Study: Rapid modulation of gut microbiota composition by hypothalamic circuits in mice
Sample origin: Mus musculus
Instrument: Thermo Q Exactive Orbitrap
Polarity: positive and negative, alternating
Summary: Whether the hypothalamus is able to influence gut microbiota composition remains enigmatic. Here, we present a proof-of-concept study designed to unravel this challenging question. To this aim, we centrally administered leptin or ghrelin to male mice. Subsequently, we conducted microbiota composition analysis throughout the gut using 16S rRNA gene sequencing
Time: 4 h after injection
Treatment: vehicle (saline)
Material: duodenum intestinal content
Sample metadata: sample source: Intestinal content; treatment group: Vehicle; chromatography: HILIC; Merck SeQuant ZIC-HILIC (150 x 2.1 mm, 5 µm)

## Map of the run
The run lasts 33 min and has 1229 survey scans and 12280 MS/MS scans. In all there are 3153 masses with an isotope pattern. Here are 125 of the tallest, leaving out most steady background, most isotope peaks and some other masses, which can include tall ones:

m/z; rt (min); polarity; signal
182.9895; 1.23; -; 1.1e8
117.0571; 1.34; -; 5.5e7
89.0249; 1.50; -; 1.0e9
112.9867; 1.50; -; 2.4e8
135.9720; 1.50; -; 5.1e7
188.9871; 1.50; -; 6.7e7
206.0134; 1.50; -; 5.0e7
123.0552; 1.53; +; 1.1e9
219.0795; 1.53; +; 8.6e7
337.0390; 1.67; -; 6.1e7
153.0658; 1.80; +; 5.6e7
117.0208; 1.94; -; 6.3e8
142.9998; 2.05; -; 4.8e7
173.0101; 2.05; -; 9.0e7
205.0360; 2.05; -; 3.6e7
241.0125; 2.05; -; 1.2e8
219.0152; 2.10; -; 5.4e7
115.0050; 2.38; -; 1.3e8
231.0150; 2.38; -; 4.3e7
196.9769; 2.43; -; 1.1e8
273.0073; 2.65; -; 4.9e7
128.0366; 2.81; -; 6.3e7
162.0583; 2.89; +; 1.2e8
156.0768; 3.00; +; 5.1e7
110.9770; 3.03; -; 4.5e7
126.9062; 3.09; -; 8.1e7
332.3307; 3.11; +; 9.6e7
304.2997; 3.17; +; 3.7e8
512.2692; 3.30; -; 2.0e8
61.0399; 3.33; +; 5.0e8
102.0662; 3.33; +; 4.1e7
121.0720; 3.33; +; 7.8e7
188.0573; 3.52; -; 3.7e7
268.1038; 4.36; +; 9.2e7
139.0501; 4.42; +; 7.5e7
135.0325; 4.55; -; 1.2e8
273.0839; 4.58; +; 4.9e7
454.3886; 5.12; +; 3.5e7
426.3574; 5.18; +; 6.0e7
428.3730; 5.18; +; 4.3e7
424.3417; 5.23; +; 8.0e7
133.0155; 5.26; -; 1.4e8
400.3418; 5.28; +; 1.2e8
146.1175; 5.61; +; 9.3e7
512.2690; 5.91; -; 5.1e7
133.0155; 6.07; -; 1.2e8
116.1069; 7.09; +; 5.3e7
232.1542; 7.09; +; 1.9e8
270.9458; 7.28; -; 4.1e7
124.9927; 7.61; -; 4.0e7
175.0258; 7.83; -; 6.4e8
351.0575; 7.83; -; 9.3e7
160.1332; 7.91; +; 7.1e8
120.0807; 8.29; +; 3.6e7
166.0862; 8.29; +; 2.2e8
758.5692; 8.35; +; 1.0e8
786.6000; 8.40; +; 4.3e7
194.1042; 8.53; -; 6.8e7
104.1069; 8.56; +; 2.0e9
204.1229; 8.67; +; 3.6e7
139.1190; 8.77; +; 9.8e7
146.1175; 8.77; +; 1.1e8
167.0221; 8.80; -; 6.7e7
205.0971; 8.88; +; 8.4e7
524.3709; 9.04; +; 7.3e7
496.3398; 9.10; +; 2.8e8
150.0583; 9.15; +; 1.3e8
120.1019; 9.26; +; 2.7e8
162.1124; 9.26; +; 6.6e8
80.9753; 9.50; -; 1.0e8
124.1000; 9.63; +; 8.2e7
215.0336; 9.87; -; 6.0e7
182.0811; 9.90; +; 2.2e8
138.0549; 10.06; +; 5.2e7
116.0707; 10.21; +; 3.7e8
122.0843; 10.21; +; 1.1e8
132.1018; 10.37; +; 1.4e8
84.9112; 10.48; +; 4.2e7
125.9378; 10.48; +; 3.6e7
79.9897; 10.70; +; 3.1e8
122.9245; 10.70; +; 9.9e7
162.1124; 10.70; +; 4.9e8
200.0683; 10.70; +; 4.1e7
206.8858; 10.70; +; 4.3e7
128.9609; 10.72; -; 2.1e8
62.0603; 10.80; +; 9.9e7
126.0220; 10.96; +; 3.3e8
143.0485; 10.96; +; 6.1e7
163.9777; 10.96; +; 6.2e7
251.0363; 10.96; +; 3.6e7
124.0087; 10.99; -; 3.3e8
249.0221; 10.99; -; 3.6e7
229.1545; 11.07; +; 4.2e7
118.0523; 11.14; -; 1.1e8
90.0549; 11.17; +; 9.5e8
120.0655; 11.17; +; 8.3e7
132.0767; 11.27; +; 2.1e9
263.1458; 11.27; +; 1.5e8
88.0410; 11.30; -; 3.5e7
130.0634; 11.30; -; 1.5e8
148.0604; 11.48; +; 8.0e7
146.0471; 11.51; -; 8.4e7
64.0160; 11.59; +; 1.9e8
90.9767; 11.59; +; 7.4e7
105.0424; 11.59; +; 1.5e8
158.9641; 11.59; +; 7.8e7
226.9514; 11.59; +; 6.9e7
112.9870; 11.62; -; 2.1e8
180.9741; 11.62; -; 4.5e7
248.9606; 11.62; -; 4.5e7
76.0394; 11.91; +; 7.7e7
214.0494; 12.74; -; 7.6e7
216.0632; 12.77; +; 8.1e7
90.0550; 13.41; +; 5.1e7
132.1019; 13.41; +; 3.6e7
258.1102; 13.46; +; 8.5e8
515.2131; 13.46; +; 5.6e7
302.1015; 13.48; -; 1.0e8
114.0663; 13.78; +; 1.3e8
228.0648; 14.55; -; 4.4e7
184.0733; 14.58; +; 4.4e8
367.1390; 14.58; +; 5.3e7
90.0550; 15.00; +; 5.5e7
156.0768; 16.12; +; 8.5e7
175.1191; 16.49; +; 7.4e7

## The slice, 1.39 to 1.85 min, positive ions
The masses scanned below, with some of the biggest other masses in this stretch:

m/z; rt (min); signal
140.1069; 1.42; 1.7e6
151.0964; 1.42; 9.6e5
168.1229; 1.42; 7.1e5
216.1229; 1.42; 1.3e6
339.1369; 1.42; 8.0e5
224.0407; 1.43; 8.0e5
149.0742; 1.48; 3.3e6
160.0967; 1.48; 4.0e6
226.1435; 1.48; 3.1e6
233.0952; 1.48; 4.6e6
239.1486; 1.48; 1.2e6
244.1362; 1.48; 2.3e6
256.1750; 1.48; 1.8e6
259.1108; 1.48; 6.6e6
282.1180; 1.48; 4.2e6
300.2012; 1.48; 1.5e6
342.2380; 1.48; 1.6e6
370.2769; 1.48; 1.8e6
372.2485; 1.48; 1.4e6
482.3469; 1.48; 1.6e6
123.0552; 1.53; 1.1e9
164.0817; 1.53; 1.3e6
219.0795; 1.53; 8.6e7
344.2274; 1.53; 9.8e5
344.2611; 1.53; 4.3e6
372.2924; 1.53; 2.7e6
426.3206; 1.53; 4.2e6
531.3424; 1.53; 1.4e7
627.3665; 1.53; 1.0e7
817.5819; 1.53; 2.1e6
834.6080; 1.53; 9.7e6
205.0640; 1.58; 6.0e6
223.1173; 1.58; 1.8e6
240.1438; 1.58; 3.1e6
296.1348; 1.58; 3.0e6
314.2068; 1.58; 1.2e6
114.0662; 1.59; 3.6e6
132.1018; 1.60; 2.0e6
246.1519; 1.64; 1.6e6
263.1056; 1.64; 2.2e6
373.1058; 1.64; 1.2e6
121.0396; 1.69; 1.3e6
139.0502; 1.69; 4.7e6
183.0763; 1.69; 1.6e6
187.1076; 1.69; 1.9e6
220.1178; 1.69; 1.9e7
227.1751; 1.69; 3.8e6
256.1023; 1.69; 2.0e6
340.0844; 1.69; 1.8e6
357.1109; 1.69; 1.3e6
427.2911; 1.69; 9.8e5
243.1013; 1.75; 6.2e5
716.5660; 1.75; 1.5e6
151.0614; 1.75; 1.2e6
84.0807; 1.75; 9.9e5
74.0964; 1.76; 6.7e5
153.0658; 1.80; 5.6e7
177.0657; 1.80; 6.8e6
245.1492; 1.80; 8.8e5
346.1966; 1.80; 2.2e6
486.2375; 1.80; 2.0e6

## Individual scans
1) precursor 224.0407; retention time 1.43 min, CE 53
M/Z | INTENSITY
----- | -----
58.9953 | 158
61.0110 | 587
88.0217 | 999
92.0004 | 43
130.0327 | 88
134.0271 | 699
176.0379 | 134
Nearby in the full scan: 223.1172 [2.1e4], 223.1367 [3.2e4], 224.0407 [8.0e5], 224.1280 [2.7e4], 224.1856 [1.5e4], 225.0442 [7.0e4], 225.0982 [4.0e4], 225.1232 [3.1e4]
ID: [M+H]+ of C7H13NO3S2; best candidate, uncertain: 2-acetamido-3-(methylsulfanylmethylsulfanyl)propanoic acid, CSCSCC(NC(C)=O)C(=O)O. Estimated probability 0.66. Likely class: Carboxylic acids and derivatives.
Chance of each structure for C7H13NO3S2 [M+H]+: 2-acetamido-3-(methylsulfanylmethylsulfanyl)propanoic acid, CSCSCC(NC(C)=O)C(=O)O (0.66); none of these (0.34)
Peak formulas, by exact mass: 176.0379 = C6H10NO3S+; 134.0271 = C4H8NO2S+; 130.0327 = C5H8NOS+; 88.0217 = C3H6NS+; 61.0110 = C2H5S+; 58.9953 = C2H3S+

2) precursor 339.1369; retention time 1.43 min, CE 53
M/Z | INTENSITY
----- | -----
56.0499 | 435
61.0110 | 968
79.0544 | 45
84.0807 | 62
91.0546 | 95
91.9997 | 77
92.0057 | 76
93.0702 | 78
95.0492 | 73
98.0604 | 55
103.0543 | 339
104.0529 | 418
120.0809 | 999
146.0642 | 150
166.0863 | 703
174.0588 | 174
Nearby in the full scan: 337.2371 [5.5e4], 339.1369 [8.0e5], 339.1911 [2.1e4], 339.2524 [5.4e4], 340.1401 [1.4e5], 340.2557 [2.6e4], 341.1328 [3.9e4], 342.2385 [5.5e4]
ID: Likely N-acetyl-methionyl-phenylalanine, CSCCC(NC(C)=O)C(=O)NC(Cc1ccccc1)C(=O)O or a close isomer (C16H22N2O4S, [M+H]+). Estimated probability 0.75. Likely class: Carboxylic acids and derivatives.
Peak formulas, by exact mass: 174.0588 = C7H12NO2S+; 166.0863 = C9H12NO2+; 146.0642 = C6H12NOS+; 120.0809 = C8H10N+; 104.0529 = C4H10NS+; 103.0543 = C8H7+; 98.0604 = C5H8NO+; 95.0492 = C6H7O+; 93.0702 = C7H9+; 91.0546 = C7H7+; 84.0807 = C5H10N+; 79.0544 = C6H7+; 61.0110 = C2H5S+; 56.0499 = C3H6N+

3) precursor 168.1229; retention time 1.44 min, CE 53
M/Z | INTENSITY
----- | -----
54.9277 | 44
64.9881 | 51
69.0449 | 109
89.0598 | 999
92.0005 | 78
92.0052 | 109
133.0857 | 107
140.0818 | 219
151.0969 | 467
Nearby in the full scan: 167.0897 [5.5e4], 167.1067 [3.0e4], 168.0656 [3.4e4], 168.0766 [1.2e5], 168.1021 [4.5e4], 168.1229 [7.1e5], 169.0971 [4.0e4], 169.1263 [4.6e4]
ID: Likely Triethylene glycol, OCCOCCOCCO (C6H14O4, [M+NH4]+). Estimated probability 0.79. Likely class: Organooxygen compounds.
Chance of each structure for C6H14O4 [M+NH4]+: Triethylene glycol, OCCOCCOCCO (0.79); none of these (0.21)
Peak formulas, by exact mass: 151.0969 = C6H15O4+; 133.0857 = C6H13O3+; 89.0598 = C4H9O2+ (*CCOCCO)

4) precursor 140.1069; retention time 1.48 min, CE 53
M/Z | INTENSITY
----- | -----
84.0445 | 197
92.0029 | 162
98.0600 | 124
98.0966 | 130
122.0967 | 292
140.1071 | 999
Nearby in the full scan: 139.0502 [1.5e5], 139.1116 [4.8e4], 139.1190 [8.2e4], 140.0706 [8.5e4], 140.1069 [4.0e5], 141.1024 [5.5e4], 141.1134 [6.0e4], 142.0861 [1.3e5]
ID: Ion C8H14NO+, likely [M+H]+ of C8H13NO; structure open. Estimated probability 0.73.
Chance of each structure for C8H13NO [M+H]+: Supinidine, OCC1=CCN2CCCC12 (0.06); 2-butyl-1,2-dihydropyrrol-5-one, CCCCC1C=CC(=O)N1 (0.04); 1-(1-methylpyrrolidin-2-ylidene)propan-2-one, CC(=O)C=C1CCCN1C (0.03); none of these (0.87)
Peak formulas, by exact mass: 140.1071 = C8H14NO+ precursor; 122.0967 = C8H12N+; 98.0966 = C6H12N+; 98.0600 = C5H8NO+; 84.0445 = C4H6NO+

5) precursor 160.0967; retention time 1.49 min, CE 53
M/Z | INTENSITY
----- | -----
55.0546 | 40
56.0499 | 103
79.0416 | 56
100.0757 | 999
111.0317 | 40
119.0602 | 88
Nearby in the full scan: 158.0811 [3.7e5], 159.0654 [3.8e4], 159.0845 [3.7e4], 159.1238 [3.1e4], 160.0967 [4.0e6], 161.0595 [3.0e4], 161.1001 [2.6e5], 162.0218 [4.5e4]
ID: Likely C2:0 N-Acyl 5-aminovaleric acid, CC(=O)NCCCCC(=O)O (C7H13NO3, [M+H]+). Estimated probability 0.80.
Chance of each structure for C7H13NO3 [M+H]+: C2:0 N-Acyl 5-aminovaleric acid, CC(=O)NCCCCC(=O)O (0.80); none of these (0.20)
Peak formulas, by exact mass: 100.0757 = C5H10NO+ (*CCCNC(C)=O); 56.0499 = C3H6N+; 55.0546 = C4H7+

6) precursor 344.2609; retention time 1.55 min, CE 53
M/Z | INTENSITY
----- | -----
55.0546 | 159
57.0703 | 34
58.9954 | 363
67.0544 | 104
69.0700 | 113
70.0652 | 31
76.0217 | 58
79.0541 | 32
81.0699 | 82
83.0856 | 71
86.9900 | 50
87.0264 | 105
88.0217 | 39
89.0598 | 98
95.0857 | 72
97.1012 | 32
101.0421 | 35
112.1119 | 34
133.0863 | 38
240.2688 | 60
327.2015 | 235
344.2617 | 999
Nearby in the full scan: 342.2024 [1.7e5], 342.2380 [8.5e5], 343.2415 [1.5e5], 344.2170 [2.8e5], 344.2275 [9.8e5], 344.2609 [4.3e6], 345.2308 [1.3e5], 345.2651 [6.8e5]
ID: Low-mass fragments fit 133.0863 C6H13O3+, 112.1119 C7H14N+, 97.1012 C7H13+, 95.0857 C7H11+, 89.0598 C4H9O2+, 83.0856 C6H11+, 81.0699 C6H9+, 79.0541 C6H7+, 70.0652 C4H8N+, 69.0700 C5H9+, 67.0544 C5H7+, 57.0703 C4H9+, 55.0546 C4H7+.

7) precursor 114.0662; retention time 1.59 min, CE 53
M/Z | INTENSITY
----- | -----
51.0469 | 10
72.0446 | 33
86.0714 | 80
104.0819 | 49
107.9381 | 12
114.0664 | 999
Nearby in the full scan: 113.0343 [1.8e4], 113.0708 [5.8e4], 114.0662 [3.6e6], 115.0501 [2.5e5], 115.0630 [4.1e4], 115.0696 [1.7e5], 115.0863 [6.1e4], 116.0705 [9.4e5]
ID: Ion C4H8N3O+, likely [M+H]+ of C4H7N3O; structure open. Estimated probability 0.88.
Chance of each structure for C4H7N3O [M+H]+: Creatinine, Cn1cc(O)nc1N (0.30); none of these (0.70)
Peak formulas, by exact mass: 114.0664 = C4H8N3O+ precursor; 86.0714 = C3H8N3+; 72.0446 = C3H6NO+

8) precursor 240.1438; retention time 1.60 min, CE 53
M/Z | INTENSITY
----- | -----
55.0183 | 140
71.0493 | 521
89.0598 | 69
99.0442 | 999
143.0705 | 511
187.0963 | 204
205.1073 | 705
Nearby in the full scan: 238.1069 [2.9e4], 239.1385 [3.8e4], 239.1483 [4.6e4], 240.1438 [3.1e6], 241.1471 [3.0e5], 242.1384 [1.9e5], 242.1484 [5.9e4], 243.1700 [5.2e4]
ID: Tentative composition C9H22NO6+. Estimated probability 0.89.
Peak formulas, by exact mass: 205.1073 = C9H17O5+; 187.0963 = C9H15O4+; 143.0705 = C7H11O3+; 99.0442 = C5H7O2+; 89.0598 = C4H9O2+; 71.0493 = C4H7O+; 55.0183 = C3H3O+

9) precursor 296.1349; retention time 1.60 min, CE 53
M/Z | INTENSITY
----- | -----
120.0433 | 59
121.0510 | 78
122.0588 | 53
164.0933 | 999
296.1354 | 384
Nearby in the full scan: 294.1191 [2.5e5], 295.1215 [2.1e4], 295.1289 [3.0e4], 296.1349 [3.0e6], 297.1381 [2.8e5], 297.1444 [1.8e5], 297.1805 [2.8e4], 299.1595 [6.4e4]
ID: N6,N6-Dimethyladenosine, C12H17N5O4, [M+H]+, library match (level 2). SMILES CN(C)c1ncnc2c1ncn2C1OC(CO)C(O)C1O. Class: Purine nucleosides.
Peak formulas, by exact mass: 296.1354 = C12H18N5O4+ precursor; 164.0933 = C7H10N5+ (*n1cnc2c(N(C)C)ncnc21); 121.0510 = C5H5N4+

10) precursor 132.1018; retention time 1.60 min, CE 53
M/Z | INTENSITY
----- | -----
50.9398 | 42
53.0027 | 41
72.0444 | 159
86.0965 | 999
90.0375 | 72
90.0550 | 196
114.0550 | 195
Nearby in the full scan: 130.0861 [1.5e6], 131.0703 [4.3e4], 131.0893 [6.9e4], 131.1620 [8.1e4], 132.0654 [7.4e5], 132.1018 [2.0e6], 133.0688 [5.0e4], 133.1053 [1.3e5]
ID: Ion C6H14NO2+, likely [M+H]+ of C6H13NO2; structure open. Estimated probability 0.95. Likely class: Carboxylic acids and derivatives.
Chance of each structure for C6H13NO2 [M+H]+: Leucine, CC(C)CC(N)C(=O)O (0.47); none of these (0.53)
Peak formulas, by exact mass: 90.0550 = C3H8NO2+; 86.0965 = C5H12N+; 72.0444 = C3H6NO+; 53.0027 = C3HO+

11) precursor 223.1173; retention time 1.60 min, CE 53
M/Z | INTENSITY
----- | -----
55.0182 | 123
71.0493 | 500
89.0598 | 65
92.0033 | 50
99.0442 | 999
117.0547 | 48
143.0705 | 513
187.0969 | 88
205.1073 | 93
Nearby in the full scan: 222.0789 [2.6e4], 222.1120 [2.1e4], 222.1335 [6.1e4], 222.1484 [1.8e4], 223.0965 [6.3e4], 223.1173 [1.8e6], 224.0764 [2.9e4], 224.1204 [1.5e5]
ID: Ion C9H19O6+, likely [M+H]+ of C9H18O6; structure open. Estimated probability 0.97.
Peak formulas, by exact mass: 205.1073 = C9H17O5+; 187.0969 = C9H15O4+; 143.0705 = C7H11O3+; 117.0547 = C5H9O3+; 99.0442 = C5H7O2+; 89.0598 = C4H9O2+; 71.0493 = C4H7O+; 55.0182 = C3H3O+

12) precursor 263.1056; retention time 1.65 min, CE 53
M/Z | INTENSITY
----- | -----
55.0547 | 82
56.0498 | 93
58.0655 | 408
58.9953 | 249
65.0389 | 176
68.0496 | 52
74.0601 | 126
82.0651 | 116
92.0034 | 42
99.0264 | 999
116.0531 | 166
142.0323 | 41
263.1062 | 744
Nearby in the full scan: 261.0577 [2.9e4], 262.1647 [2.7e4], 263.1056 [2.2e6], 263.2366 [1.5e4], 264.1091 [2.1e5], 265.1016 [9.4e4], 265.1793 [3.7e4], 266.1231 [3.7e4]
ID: Ion C10H19N2O4S+, likely [M+H]+ of C10H18N2O4S; structure open. Estimated probability 0.91. Likely class: Carboxylic acids and derivatives.
Chance of each structure for C10H18N2O4S [M+H]+: CC(O)C(NC(=O)C1CSC(C)(C)N1)C(=O)O (in silico) (0.15); none of these (0.85)
Peak formulas, by exact mass: 263.1062 = C10H19N2O4S+ precursor; 142.0323 = C6H8NOS+; 116.0531 = C5H10NS+; 99.0264 = C5H7S+; 82.0651 = C5H8N+; 74.0601 = C3H8NO+; 68.0496 = C4H6N+; 65.0389 = C5H5+; 58.9953 = C2H3S+; 58.0655 = C3H8N+; 56.0498 = C3H6N+; 55.0547 = C4H7+

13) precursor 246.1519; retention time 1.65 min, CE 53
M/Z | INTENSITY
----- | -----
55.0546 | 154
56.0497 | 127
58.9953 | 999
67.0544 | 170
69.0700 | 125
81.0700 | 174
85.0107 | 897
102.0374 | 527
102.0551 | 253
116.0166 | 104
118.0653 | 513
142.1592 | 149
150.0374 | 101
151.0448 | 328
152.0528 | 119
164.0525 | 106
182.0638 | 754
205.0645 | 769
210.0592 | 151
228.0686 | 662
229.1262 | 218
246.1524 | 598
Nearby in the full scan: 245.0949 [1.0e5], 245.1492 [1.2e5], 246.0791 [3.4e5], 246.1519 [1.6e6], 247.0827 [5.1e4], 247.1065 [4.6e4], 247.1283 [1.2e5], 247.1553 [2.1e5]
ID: [M+H]+ of C12H23NO2S; best candidate, uncertain: 2-octyl-1,3-thiazolidine-4-carboxylic acid, CCCCCCCCC1NC(C(=O)O)CS1. Estimated probability 0.56.
Chance of each structure for C12H23NO2S [M+H]+: 2-octyl-1,3-thiazolidine-4-carboxylic acid, CCCCCCCCC1NC(C(=O)O)CS1 (0.56); none of these (0.44)
Peak formulas, by exact mass: 246.1524 = C12H24NO2S+ precursor; 229.1262 = C12H21O2S+; 142.1592 = C9H20N+; 118.0653 = C8H8N+; 116.0166 = C4H6NOS+; 102.0551 = C4H8NO2+; 102.0374 = C4H8NS+; 85.0107 = C4H5S+; 81.0700 = C6H9+; 69.0700 = C5H9+; 67.0544 = C5H7+; 58.9953 = C2H3S+; 56.0497 = C3H6N+; 55.0546 = C4H7+

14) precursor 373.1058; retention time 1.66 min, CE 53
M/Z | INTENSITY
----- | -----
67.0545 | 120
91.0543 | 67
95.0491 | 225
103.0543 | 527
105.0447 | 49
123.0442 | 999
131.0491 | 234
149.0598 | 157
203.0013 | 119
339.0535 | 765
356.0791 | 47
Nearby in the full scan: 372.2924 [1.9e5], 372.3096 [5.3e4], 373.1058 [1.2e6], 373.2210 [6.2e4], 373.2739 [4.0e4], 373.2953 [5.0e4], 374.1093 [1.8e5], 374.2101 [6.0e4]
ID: Low-mass fragments fit 123.0442 C7H7O2+, 103.0543 C8H7+, 95.0491 C6H7O+, 91.0543 C7H7+, 67.0545 C5H7+.

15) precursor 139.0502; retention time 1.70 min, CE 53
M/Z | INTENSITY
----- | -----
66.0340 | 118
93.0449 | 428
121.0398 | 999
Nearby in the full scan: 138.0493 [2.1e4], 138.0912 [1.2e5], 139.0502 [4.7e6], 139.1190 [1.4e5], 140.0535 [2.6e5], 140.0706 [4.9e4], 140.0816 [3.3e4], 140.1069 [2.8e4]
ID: [M+H]+ of C6H6N2O2; best candidate, uncertain: Urocanic acid, O=C(O)C=Cc1cnc[nH]1. Estimated probability 0.56.
Chance of each structure for C6H6N2O2 [M+H]+: Urocanic acid, O=C(O)C=Cc1cnc[nH]1 (0.56); 2-aminonicotinic acid, Nc1ncccc1C(=O)O (0.09); none of these (0.35)
Peak formulas, by exact mass: 121.0398 = C6H5N2O+; 93.0449 = C5H5N2+; 66.0340 = C4H4N+

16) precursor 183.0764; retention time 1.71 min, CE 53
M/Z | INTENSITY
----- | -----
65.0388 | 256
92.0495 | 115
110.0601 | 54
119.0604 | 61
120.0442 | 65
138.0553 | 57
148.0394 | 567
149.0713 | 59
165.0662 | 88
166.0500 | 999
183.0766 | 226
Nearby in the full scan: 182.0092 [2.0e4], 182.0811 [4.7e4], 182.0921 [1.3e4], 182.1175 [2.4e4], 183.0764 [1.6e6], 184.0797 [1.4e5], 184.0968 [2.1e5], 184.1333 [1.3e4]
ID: Ion C8H11N2O3+, likely [M+H]+ of C8H10N2O3; structure open. Estimated probability 0.97.
Peak formulas, by exact mass: 183.0766 = C8H11N2O3+ precursor; 166.0500 = C8H8NO3+; 165.0662 = C8H9N2O2+; 148.0394 = C8H6NO2+; 138.0553 = C7H8NO2+; 120.0442 = C7H6NO+; 119.0604 = C7H7N2+; 110.0601 = C6H8NO+; 92.0495 = C6H6N+; 65.0388 = C5H5+

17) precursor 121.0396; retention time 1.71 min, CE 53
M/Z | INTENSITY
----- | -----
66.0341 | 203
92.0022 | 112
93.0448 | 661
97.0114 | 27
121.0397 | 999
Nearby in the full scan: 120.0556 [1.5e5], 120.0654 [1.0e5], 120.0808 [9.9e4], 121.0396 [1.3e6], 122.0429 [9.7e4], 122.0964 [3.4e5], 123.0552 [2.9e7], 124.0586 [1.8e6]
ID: Appears at about the same time as scan 15, and the two masses fit one molecule, C6H6N2O2, as [M+H]+ there and [M+H-H2O]+ here. So this ion is probably C6H5N2O+.
Peak formulas, by exact mass: 121.0397 = C6H5N2O+ precursor; 93.0448 = C5H5N2+; 66.0341 = C4H4N+

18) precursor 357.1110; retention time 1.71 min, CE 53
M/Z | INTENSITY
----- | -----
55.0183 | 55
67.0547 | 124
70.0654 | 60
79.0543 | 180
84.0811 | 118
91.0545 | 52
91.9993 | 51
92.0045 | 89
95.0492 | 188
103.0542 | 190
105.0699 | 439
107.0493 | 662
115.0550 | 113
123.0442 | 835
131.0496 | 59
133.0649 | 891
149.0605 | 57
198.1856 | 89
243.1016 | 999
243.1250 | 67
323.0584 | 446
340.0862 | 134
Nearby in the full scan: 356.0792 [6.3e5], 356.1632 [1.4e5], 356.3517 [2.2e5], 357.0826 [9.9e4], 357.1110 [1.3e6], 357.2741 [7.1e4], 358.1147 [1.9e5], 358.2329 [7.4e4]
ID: Ion formula C15H21N2O6S+; adduct and structure open. This ion alone may not settle the call. Estimated probability 0.93.
Peak formulas, by exact mass: 340.0862 = C15H18NO6S+; 149.0605 = C9H9O2+; 133.0649 = C9H9O+; 131.0496 = C9H7O+; 123.0442 = C7H7O2+; 115.0550 = C9H7+; 107.0493 = C7H7O+; 105.0699 = C8H9+; 103.0542 = C8H7+; 95.0492 = C6H7O+; 91.0545 = C7H7+; 84.0811 = C5H10N+; 79.0543 = C6H7+; 70.0654 = C4H8N+; 67.0547 = C5H7+; 55.0183 = C3H3O+

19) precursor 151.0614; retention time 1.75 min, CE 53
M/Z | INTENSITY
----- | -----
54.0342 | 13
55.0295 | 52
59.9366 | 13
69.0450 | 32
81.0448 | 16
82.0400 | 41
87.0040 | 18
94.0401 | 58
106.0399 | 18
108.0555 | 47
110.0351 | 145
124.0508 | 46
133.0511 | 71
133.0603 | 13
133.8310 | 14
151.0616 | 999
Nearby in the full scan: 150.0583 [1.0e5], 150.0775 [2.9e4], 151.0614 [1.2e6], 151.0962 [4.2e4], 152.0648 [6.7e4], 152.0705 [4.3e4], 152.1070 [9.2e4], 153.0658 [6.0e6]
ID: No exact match. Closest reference: Hypoxanthine, O=c1[nH]cnc2[nH]cnc12 ([M+H]+ 137.0458), shifted by +14.0157 (+CH2). Formula C6H6N4O, [M+H]+. The formula is firmer than the structure.
Peak formulas, by exact mass: 151.0616 = C6H7N4O+ precursor; 133.0511 = C6H5N4+; 124.0508 = C5H6N3O+; 110.0351 = C4H4N3O+; 108.0555 = C5H6N3+; 106.0399 = C5H4N3+; 94.0401 = C4H4N3+; 82.0400 = C3H4N3+; 81.0448 = C4H5N2+; 69.0450 = C3H5N2+; 55.0295 = C2H3N2+; 54.0342 = C3H4N+

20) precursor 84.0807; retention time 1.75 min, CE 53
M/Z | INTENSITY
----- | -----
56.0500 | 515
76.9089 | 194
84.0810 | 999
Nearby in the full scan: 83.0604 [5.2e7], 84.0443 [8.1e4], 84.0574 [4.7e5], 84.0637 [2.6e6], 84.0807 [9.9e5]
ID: Ion formula C5H10N+; adduct and structure open. Estimated probability 1.00.
Peak formulas, by exact mass: 84.0810 = C5H10N+ precursor; 56.0500 = C3H6N+

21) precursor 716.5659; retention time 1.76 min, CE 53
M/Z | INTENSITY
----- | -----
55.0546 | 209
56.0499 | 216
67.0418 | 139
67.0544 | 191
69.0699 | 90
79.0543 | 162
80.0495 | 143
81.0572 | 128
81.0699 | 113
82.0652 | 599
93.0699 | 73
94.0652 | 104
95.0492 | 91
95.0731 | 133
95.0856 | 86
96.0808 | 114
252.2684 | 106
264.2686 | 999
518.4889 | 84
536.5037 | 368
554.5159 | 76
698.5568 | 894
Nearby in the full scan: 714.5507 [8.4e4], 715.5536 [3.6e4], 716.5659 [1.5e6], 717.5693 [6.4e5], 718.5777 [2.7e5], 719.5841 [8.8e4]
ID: Ion C40H78NO9+, likely [M+H]+ of C40H77NO9; structure open. Estimated probability 0.96. Likely class: Sphingolipids.
Peak formulas, by exact mass: 698.5568 = C40H76NO8+; 554.5159 = C34H68NO4+; 536.5037 = C34H66NO3+; 264.2686 = C18H34N+; 252.2684 = C17H34N+; 96.0808 = C6H10N+; 95.0856 = C7H11+; 95.0492 = C6H7O+; 94.0652 = C6H8N+; 93.0699 = C7H9+; 82.0652 = C5H8N+; 81.0699 = C6H9+; 80.0495 = C5H6N+; 79.0543 = C6H7+; 69.0699 = C5H9+; 67.0544 = C5H7+; 56.0499 = C3H6N+; 55.0546 = C4H7+

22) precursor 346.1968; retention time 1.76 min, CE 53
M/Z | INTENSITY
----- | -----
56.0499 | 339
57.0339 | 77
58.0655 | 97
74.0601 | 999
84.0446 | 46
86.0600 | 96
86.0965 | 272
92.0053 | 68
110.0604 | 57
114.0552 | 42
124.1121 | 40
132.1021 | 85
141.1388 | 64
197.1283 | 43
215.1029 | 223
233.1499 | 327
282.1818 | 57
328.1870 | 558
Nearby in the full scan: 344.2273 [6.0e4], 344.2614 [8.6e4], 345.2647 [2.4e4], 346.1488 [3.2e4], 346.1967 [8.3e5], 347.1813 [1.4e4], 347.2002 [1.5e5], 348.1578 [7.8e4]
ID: Ion C15H28N3O6+, likely [M+H]+ of C15H27N3O6; structure open. Estimated probability 1.00.
Peak formulas, by exact mass: 328.1870 = C15H26N3O5+; 282.1818 = C14H24N3O3+; 233.1499 = C10H21N2O4+; 215.1029 = C9H15N2O4+; 197.1283 = C10H17N2O2+; 141.1388 = C8H17N2+; 132.1021 = C6H14NO2+; 124.1121 = C8H14N+; 114.0552 = C5H8NO2+; 110.0604 = C6H8NO+; 86.0965 = C5H12N+; 86.0600 = C4H8NO+; 84.0446 = C4H6NO+; 74.0601 = C3H8NO+; 58.0655 = C3H8N+; 57.0339 = C3H5O+; 56.0499 = C3H6N+

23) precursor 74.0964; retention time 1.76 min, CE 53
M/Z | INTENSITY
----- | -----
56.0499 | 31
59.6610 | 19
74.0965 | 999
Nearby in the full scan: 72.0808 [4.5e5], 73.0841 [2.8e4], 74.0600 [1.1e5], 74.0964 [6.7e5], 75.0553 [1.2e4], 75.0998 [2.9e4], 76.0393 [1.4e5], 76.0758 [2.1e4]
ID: Ion formula C4H12N+; adduct and structure open. This scan alone may not settle the call.

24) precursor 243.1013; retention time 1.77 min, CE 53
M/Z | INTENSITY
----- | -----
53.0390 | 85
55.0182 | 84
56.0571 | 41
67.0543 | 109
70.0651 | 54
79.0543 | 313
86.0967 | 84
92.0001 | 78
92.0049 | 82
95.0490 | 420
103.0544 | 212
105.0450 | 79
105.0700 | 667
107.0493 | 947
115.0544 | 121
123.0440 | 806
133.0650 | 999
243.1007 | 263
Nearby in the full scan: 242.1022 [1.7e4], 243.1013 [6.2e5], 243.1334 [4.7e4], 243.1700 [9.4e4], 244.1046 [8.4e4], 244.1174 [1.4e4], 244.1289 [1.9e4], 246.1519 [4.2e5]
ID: Putatively Equol (C15H14O3, [M+H]+): Oc1ccc(C2COc3cc(O)ccc3C2)cc1.
Peak formulas, by exact mass: 243.1007 = C15H15O3+ precursor; 133.0650 = C9H9O+; 123.0440 = C7H7O2+; 115.0544 = C9H7+; 107.0493 = C7H7O+ hydroxybenzyl; 105.0700 = C8H9+; 103.0544 = C8H7+; 95.0490 = C6H7O+ (*c1ccc(O)cc1); 79.0543 = C6H7+; 67.0543 = C5H7+; 55.0182 = C3H3O+

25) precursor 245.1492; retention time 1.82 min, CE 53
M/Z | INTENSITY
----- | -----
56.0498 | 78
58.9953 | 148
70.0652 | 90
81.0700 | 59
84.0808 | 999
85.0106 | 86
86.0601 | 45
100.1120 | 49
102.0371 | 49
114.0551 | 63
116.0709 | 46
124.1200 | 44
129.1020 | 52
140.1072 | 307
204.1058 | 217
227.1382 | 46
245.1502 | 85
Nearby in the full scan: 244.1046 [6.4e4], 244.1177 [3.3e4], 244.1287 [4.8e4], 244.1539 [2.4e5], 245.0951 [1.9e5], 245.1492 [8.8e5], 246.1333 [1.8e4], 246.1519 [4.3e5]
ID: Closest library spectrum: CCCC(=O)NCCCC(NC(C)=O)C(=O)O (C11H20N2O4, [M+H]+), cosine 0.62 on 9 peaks; too weak to name it. Low-mass fragments fit 140.1072 C8H14NO+, 129.1020 C6H13N2O+, 114.0551 C5H8NO2+, 84.0808 C5H10N+, 81.0700 C6H9+, 70.0652 C4H8N+, 56.0498 C3H6N+.

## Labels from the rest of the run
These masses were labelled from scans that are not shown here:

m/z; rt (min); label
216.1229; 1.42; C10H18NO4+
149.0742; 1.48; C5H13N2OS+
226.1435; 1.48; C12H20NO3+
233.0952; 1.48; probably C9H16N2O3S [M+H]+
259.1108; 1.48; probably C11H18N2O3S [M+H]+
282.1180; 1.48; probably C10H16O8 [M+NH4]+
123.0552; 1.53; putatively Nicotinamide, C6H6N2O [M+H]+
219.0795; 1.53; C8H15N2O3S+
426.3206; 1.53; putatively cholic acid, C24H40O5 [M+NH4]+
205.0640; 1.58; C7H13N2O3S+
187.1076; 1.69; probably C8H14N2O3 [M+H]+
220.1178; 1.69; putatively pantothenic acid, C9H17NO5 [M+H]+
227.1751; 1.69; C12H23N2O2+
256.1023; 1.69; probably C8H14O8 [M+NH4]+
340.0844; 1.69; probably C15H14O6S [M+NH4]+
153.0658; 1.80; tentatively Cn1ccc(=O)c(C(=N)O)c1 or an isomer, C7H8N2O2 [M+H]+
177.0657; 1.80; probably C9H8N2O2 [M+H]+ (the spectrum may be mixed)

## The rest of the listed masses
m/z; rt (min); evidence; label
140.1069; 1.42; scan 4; probably C8H13NO [M+H]+
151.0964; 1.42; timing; probably [M+H]+ of the molecule that gives 168.1229 (likely Triethylene glycol), usually a lab contaminant
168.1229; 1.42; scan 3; likely Triethylene glycol, C6H14O4 [M+NH4]+, usually a lab contaminant
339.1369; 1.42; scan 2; likely N-acetyl-methionyl-phenylalanine or an isomer, C16H22N2O4S [M+H]+
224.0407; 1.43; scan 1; tentatively 2-acetamido-3-(methylsulfanylmethylsulfanyl)propanoic acid, C7H13NO3S2 [M+H]+
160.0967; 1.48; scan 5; likely C2:0 N-Acyl 5-aminovaleric acid, C7H13NO3 [M+H]+
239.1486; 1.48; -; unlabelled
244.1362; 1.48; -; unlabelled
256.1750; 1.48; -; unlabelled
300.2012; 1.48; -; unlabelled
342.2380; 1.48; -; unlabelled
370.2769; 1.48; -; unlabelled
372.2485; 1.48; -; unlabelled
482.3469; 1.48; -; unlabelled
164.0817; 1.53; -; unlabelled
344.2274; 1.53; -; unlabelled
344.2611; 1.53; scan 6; unlabelled
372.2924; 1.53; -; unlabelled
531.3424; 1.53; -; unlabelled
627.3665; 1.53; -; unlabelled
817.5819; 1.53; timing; probably [2M+H]+ of the molecule that gives 426.3206 (putatively cholic acid)
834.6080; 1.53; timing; probably [2M+NH4]+ of the molecule that gives 426.3206 (putatively cholic acid)
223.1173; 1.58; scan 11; probably C9H18O6 [M+H]+
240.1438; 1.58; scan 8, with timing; probably [M+NH4]+ of the molecule that gives 223.1173 (C9H18O6)
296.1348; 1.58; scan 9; putatively N6,N6-Dimethyladenosine, C12H17N5O4 [M+H]+
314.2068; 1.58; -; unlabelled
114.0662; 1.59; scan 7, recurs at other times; probably C4H7N3O [M+H]+ (perhaps background, or a peak's tail)
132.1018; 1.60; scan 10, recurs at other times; probably C6H13NO2 [M+H]+ (perhaps background, or a peak's tail)
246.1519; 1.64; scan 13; tentatively 2-octyl-1,3-thiazolidine-4-carboxylic acid, C12H23NO2S [M+H]+
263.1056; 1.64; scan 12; probably C10H18N2O4S [M+H]+
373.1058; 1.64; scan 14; unlabelled
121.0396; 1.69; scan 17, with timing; probably [M+H-H2O]+ of the molecule that gives 139.0502 (tentatively Urocanic acid)
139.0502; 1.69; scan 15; tentatively Urocanic acid, C6H6N2O2 [M+H]+
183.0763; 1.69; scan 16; probably C8H10N2O3 [M+H]+
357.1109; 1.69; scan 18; probably C15H21N2O6S+
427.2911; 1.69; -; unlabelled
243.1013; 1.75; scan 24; putatively Equol, C15H14O3 [M+H]+
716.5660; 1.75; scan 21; probably C40H77NO9 [M+H]+
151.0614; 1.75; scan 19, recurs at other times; probably C6H6N4O [M+H]+ (perhaps background, or a peak's tail)
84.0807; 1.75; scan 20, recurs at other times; C5H10N+ (perhaps background, or a peak's tail)
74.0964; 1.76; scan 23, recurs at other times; probably C4H12N+ (perhaps background, or a peak's tail)
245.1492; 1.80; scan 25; unlabelled
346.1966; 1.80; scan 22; probably C15H27N3O6 [M+H]+
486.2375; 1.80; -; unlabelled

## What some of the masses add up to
- At 1.42 min, 2 masses probably come from one molecule, likely Triethylene glycol (C6H14O4), usually a lab contaminant: 168.1229 [M+NH4]+ and 151.0964 [M+H]+.
- At 1.53 min, 3 masses probably come from one molecule, putatively cholic acid (C24H40O5): 426.3206 [M+NH4]+, 817.5819 [2M+H]+ and 834.6080 [2M+NH4]+.
- At 1.58 min, 2 masses probably come from one molecule, C9H18O6: 223.1173 [M+H]+ and 240.1438 [M+NH4]+.
- At 1.69 min, 2 masses probably come from one molecule, tentatively Urocanic acid (C6H6N2O2): 139.0502 [M+H]+ and 121.0396 [M+H-H2O]+.